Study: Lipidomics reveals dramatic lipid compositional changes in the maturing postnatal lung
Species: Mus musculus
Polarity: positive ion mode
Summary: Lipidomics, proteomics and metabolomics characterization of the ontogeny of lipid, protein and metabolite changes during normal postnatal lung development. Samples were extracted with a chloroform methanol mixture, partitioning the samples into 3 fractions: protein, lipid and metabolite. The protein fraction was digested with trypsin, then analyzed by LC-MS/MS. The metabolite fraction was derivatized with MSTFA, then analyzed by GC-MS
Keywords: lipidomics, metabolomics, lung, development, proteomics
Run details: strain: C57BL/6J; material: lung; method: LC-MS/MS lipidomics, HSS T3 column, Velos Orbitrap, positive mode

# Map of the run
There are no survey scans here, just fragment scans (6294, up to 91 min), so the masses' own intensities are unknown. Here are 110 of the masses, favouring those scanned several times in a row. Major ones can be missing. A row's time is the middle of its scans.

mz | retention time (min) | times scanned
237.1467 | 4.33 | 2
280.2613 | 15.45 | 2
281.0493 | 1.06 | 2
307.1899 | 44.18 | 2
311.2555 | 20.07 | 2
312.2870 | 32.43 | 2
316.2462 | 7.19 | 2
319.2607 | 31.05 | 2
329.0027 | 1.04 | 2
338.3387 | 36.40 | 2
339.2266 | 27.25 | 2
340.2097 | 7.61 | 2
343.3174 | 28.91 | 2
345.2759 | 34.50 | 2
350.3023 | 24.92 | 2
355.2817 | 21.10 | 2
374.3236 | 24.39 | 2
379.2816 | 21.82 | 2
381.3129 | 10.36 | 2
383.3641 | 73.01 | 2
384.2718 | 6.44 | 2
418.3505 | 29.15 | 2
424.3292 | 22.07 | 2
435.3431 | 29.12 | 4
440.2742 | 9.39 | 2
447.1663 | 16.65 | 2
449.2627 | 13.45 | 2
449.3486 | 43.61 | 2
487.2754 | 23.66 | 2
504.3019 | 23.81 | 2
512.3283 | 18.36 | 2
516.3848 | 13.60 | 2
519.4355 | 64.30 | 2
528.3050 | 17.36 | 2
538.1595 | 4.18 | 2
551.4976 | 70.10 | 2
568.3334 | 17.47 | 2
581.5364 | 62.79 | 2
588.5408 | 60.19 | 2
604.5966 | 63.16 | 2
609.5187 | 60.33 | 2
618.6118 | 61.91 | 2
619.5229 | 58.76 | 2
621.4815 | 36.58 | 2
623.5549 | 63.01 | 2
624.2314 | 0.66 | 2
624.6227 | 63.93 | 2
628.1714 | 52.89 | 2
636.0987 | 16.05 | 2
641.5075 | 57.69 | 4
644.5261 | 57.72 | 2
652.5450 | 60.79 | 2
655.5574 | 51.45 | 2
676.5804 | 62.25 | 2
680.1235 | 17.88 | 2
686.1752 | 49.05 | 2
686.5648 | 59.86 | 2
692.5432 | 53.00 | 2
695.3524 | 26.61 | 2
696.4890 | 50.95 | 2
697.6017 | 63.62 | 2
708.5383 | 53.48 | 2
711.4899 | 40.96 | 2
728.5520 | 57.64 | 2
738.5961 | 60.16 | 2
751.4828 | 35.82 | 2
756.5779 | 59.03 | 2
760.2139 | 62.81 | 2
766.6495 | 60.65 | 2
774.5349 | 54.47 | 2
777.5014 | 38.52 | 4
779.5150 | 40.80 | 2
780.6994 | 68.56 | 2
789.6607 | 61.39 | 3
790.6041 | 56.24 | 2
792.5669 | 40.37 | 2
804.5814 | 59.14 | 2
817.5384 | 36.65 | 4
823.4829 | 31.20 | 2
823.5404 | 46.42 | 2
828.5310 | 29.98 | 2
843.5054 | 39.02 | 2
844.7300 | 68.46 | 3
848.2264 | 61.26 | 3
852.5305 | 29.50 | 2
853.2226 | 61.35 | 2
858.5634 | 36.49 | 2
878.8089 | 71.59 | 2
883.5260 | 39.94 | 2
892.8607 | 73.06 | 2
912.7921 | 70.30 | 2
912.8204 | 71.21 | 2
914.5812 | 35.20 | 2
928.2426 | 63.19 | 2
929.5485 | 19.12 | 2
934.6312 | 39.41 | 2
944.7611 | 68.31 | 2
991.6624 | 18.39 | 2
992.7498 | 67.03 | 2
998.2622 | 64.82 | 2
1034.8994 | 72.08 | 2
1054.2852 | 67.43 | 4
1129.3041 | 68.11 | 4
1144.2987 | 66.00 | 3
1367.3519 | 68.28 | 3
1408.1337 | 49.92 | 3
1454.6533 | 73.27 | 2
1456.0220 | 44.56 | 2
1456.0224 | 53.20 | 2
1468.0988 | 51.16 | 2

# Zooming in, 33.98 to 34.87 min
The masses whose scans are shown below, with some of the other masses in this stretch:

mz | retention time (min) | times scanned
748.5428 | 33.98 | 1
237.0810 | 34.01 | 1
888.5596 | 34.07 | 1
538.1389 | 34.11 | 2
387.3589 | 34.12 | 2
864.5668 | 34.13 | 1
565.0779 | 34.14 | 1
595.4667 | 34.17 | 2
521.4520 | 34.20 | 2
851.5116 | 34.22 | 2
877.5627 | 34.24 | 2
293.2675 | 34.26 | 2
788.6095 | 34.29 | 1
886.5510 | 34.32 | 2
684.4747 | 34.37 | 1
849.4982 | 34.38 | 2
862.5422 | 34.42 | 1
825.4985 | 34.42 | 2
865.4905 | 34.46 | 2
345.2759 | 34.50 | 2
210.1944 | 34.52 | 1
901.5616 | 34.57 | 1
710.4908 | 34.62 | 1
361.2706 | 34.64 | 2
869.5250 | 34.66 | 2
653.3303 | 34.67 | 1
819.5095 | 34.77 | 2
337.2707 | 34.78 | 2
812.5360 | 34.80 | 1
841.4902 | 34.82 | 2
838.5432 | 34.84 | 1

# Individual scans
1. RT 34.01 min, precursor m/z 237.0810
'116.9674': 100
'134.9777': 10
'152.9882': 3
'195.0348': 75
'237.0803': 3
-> Reads as inorganic or metal-containing ion.

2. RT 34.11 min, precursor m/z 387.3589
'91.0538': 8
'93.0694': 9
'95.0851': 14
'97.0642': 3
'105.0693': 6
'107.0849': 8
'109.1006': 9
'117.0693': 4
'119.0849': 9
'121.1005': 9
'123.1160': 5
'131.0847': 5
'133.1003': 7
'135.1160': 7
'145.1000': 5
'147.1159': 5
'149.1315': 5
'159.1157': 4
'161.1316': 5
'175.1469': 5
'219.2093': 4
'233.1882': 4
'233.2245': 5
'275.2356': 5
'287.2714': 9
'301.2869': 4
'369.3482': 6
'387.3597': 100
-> The ion is C27H47O+.
Peaks: 387.3597 = precursor; 369.3482 = C27H45+; 301.2869 = C22H37+; 287.2714 = C21H35+; 275.2356 = C19H31O+; 233.2245 = C17H29+; 233.1882 = C16H25O+; 219.2093 = C16H27+; 175.1469 = C13H19+; 161.1316 = C12H17+; 159.1157 = C12H15+; 149.1315 = C11H17+; 147.1159 = C11H15+; 145.1000 = C11H13+; 135.1160 = C10H15+; 133.1003 = C10H13+; 131.0847 = C10H11+; 123.1160 = C9H15+; 121.1005 = C9H13+; 119.0849 = C9H11+; 117.0693 = C9H9+; 109.1006 = C8H13+; 107.0849 = C8H11+; 105.0693 = C8H9+; 97.0642 = C6H9O+; 95.0851 = C7H11+; 93.0694 = C7H9+; 91.0538 = C7H7+

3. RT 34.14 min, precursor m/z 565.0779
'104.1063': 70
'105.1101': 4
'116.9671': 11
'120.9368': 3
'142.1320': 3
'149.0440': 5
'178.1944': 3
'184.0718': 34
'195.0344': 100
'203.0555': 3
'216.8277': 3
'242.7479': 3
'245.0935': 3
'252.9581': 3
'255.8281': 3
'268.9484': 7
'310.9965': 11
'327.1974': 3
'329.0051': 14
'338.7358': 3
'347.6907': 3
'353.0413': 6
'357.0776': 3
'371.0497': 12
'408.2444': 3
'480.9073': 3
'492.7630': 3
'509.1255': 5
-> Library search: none. Formula candidates: C16H27N2O16P2+ 0.16. Low-mass fragments fit 104.1063 C5H14NO+. Possible markers: 104.1063 (choline).

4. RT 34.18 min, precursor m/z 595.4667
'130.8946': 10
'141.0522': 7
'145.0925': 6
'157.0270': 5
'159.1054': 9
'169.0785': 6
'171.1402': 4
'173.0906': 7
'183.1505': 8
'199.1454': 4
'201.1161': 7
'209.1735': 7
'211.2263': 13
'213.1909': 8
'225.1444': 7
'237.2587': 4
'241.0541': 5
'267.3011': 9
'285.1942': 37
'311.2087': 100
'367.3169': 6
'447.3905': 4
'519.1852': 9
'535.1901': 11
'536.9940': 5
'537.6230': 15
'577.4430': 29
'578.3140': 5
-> The ion is C39H63O4+. A better scan would help confirm this. Some main peaks are unassigned, so the spectrum may be mixed.

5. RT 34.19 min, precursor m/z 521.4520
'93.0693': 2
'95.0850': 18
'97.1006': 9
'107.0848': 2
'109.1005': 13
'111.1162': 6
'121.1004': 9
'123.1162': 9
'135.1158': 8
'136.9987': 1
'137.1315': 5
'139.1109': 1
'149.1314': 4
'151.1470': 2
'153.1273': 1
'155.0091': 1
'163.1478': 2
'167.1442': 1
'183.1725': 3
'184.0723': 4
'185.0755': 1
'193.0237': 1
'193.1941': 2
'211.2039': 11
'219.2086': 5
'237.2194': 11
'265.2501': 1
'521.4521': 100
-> The ion is C33H61O4+.
Peaks: 521.4521 = precursor; 265.2501 = C18H33O+; 237.2194 = C16H29O+; 219.2086 = C16H27+; 211.2039 = C14H27O+; 193.1941 = C14H25+; 183.1725 = C12H23O+; 163.1478 = C12H19+; 153.1273 = C10H17O+; 151.1470 = C11H19+; 149.1314 = C11H17+; 137.1315 = C10H17+; 135.1158 = C10H15+; 123.1162 = C9H15+; 121.1004 = C9H13+; 111.1162 = C8H15+; 109.1005 = C8H13+; 107.0848 = C8H11+; 97.1006 = C7H13+; 95.0850 = C7H11+; 93.0693 = C7H9+

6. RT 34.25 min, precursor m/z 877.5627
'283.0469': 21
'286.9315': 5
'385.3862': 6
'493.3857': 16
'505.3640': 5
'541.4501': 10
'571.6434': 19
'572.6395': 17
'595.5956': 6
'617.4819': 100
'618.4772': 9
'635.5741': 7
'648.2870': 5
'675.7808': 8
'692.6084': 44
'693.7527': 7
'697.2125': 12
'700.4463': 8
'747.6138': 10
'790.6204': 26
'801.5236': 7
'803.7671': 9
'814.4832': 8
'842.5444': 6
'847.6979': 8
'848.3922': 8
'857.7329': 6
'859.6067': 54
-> Ion formula probably C48H82N2O10P+. Another ion of the same compound would help confirm this.
Peaks: 635.5741 = C44H75O2+; 493.3857 = C30H53O5+; 283.0469 = C11H12N2O5P+

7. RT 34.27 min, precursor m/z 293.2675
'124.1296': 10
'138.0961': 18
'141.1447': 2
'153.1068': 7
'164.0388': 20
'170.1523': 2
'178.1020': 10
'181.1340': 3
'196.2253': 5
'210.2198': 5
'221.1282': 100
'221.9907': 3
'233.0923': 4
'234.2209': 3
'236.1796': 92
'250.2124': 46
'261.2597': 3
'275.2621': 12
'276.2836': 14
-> The ion is C17H33N4+. A better scan would help confirm this. Some main peaks are unassigned, so the spectrum may be mixed.

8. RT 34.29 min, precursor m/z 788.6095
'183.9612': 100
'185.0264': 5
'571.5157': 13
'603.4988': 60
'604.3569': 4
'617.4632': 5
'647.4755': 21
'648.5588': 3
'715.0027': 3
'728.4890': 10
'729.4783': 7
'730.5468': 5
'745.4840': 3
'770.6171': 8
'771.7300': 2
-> Ion formula probably C44H87NO8P+. Some main peaks are unassigned, so the spectrum may be mixed.

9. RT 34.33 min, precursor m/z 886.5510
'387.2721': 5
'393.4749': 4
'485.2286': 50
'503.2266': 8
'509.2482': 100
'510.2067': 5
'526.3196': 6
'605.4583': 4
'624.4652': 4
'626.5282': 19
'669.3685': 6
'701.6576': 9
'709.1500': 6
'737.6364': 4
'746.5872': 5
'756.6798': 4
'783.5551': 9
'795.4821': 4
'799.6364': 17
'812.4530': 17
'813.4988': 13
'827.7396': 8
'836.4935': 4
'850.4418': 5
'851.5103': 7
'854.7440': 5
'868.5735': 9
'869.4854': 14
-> Ion formula probably C50H81NO10P+.
Peaks: 813.4988 = C47H74O9P+; 626.5282 = C44H68NO+; 387.2721 = C21H39O6+

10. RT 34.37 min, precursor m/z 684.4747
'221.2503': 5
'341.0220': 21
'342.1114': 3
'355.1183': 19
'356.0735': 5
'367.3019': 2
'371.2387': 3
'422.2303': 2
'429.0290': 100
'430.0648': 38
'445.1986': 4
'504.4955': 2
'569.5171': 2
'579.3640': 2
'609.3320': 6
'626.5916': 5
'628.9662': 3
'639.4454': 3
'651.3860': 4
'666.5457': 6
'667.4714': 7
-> Reads as siloxane background ion. A better scan would help confirm this.

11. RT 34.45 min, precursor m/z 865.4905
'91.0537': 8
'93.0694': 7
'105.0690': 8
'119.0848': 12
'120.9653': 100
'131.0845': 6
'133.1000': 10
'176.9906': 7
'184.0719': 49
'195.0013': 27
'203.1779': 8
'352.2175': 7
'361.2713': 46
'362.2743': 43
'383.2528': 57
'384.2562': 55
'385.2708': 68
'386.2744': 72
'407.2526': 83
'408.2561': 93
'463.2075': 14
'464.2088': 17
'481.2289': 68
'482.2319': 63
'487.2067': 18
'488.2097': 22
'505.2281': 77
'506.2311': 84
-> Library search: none. No formula scored well. Low-mass fragments fit 133.1000 C10H13+, 131.0845 C10H11+, 119.0848 C9H11+, 105.0690 C8H9+, 93.0694 C7H9+, 91.0537 C7H7+.

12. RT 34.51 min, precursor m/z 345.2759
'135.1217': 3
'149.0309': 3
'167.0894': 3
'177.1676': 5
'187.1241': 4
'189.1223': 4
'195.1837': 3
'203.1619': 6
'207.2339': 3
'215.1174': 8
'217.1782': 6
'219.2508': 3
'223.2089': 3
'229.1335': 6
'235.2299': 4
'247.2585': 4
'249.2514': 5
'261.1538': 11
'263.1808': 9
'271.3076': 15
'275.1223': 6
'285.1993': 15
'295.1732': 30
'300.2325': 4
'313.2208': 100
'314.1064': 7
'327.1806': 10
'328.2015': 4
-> The ion is C23H37O2+. A better scan would help confirm this. Some main peaks are unassigned, so the spectrum may be mixed.

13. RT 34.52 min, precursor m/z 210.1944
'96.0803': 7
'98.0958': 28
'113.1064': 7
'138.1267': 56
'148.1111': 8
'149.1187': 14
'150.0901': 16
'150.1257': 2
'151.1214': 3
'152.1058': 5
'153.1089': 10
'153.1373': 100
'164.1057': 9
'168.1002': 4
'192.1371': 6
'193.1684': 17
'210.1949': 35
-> Ion C12H24N3+, likely [M+H]+ of C12H23N3; structure open.
Peaks: 210.1949 = precursor; 193.1684 = C12H21N2+; 153.1373 = C9H17N2+; 149.1187 = C10H15N+•; 138.1267 = C9H16N+; 113.1064 = C6H13N2+; 98.0958 = C6H12N+; 96.0803 = C6H10N+

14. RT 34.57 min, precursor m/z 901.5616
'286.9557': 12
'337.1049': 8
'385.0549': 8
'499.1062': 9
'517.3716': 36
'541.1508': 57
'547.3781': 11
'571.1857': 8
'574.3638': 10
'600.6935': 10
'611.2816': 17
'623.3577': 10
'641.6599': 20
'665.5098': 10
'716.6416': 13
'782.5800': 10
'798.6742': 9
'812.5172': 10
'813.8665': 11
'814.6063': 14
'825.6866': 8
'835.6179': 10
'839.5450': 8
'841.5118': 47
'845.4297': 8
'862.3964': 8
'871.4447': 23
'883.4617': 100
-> Ion formula probably C50H82N2O10P+. A better scan would help confirm this.

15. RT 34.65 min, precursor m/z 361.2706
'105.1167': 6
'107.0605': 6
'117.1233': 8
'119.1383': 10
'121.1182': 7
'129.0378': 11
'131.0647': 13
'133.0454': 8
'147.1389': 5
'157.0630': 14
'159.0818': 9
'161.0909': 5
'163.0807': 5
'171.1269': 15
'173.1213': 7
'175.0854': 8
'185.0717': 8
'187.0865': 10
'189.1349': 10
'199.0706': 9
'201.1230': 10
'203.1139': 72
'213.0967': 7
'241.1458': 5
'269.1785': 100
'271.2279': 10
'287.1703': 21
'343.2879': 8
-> Ion formula probably C23H37O3+. Some main peaks are unassigned, so the spectrum may be mixed.

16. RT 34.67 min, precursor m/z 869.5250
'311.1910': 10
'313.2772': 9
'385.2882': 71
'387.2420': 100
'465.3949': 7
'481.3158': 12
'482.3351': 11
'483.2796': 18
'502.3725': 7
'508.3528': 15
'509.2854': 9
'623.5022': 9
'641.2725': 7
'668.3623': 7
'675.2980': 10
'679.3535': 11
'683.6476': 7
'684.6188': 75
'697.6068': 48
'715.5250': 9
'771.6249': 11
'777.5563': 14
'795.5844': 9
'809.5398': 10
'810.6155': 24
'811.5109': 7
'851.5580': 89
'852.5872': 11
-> Ion formula probably C50H78O10P+. Another ion of the same compound would help confirm this. Some main peaks are unassigned, so the spectrum may be mixed.

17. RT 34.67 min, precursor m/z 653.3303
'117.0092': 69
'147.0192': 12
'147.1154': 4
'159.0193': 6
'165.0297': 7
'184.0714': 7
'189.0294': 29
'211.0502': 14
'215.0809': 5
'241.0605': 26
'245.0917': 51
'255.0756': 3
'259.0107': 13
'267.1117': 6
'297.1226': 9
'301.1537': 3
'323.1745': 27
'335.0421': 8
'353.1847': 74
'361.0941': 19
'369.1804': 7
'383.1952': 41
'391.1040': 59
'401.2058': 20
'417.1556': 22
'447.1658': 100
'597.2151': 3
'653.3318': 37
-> Ion formula probably C34H55O8P2+.
Peaks: 653.3318 = precursor; 447.1658 = C20H33O7P2+; 417.1556 = C19H31O6P2+; 391.1040 = C16H25O7P2+; 383.1952 = C20H32O5P+; 369.1804 = C19H30O5P+; 361.0941 = C15H23O6P2+; 353.1847 = C19H30O4P+; 335.0421 = C12H17O7P2+; 323.1745 = C18H28O3P+; 297.1226 = C15H22O4P+; 267.1117 = C14H20O3P+; 259.0107 = C6H13O7P2+; 245.0917 = C11H18O4P+; 241.0605 = C11H14O4P+; 215.0809 = C10H16O3P+; 211.0502 = C10H12O3P+; 189.0294 = C7H10O4P+; 165.0297 = C5H10O4P+; 159.0193 = C6H8O3P+; 147.0192 = C5H8O3P+

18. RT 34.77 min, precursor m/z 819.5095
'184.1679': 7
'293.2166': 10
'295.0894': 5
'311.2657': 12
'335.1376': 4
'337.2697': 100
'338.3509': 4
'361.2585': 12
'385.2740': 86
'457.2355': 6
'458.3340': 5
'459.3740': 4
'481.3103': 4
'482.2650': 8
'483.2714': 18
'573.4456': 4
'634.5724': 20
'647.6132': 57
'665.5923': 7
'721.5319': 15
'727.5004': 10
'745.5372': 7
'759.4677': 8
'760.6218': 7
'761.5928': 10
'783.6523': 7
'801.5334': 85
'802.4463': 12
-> Ion formula probably C46H76O10P+. Another ion of the same compound would help confirm this. Some main peaks are unassigned, so the spectrum may be mixed.

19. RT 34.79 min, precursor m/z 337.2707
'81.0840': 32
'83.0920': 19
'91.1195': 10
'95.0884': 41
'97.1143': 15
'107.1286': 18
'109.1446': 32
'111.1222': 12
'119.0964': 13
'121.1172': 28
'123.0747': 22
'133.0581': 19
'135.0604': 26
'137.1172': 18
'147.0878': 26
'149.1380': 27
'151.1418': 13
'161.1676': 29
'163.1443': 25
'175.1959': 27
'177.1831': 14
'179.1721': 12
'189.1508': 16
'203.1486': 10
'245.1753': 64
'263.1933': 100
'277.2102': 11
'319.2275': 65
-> Ion formula probably C21H37O3+. Some main peaks are unassigned, so the spectrum may be mixed.

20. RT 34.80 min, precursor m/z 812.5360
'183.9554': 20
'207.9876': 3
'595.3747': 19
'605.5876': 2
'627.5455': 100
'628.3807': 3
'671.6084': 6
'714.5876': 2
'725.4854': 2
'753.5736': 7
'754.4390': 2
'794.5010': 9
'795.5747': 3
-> Ion formula probably C44H79NO10P+.
Peaks: 627.5455 = C38H76O4P+

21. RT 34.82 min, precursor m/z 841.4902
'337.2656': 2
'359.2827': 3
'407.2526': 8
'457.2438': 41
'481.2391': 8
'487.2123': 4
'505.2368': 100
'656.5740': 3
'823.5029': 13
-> Ion formula probably C46H75NaO10P+.

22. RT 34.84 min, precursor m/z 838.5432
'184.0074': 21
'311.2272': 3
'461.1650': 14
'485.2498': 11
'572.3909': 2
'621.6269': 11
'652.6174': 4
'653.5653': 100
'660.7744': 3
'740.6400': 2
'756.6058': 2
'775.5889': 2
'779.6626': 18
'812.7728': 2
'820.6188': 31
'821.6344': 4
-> Ion formula probably C46H79NO10P+. The selected precursor is its M+2 isotope peak.

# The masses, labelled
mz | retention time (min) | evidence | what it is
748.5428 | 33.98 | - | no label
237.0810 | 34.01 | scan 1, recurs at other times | probably an inorganic or metal-containing ion (perhaps background, or a peak's tail)
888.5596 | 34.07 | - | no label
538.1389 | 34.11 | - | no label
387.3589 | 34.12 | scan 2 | C27H47O+
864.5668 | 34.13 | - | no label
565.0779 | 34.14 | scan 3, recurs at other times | no label (perhaps background, or a peak's tail)
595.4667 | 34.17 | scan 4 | probably C39H63O4+ (the spectrum may be mixed)
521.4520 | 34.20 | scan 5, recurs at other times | C33H61O4+ (perhaps background, or a peak's tail)
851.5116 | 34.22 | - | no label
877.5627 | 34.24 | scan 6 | tentatively C48H82N2O10P+
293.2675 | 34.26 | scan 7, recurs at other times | probably C17H33N4+ (the spectrum may be mixed) (perhaps background, or a peak's tail)
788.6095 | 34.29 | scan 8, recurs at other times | tentatively C44H87NO8P+ (the spectrum may be mixed) (perhaps background, or a peak's tail)
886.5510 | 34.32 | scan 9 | tentatively C50H81NO10P+
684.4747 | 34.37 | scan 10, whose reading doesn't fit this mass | no label
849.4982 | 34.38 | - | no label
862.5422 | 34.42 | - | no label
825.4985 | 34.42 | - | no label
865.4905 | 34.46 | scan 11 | no label
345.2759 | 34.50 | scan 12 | probably C23H37O2+ (the spectrum may be mixed)
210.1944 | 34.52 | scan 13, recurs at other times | probably C12H23N3 [M+H]+ (perhaps background, or a peak's tail)
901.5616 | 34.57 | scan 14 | tentatively C50H82N2O10P+
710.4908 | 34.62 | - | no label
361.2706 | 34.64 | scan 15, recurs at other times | tentatively C23H37O3+ (the spectrum may be mixed) (perhaps background, or a peak's tail)
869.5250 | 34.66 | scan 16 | tentatively C50H78O10P+ (the spectrum may be mixed)
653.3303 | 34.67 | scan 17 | tentatively C34H55O8P2+
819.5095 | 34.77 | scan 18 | tentatively C46H76O10P+ (the spectrum may be mixed)
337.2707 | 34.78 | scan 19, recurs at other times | tentatively C21H37O3+ (the spectrum may be mixed) (perhaps background, or a peak's tail)
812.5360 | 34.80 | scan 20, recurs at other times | tentatively C44H79NO10P+ (perhaps background, or a peak's tail)
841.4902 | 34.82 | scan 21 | tentatively C46H75NaO10P+
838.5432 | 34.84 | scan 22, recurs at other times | perhaps an isotope peak of C46H79NO10P+ (perhaps background, or a peak's tail)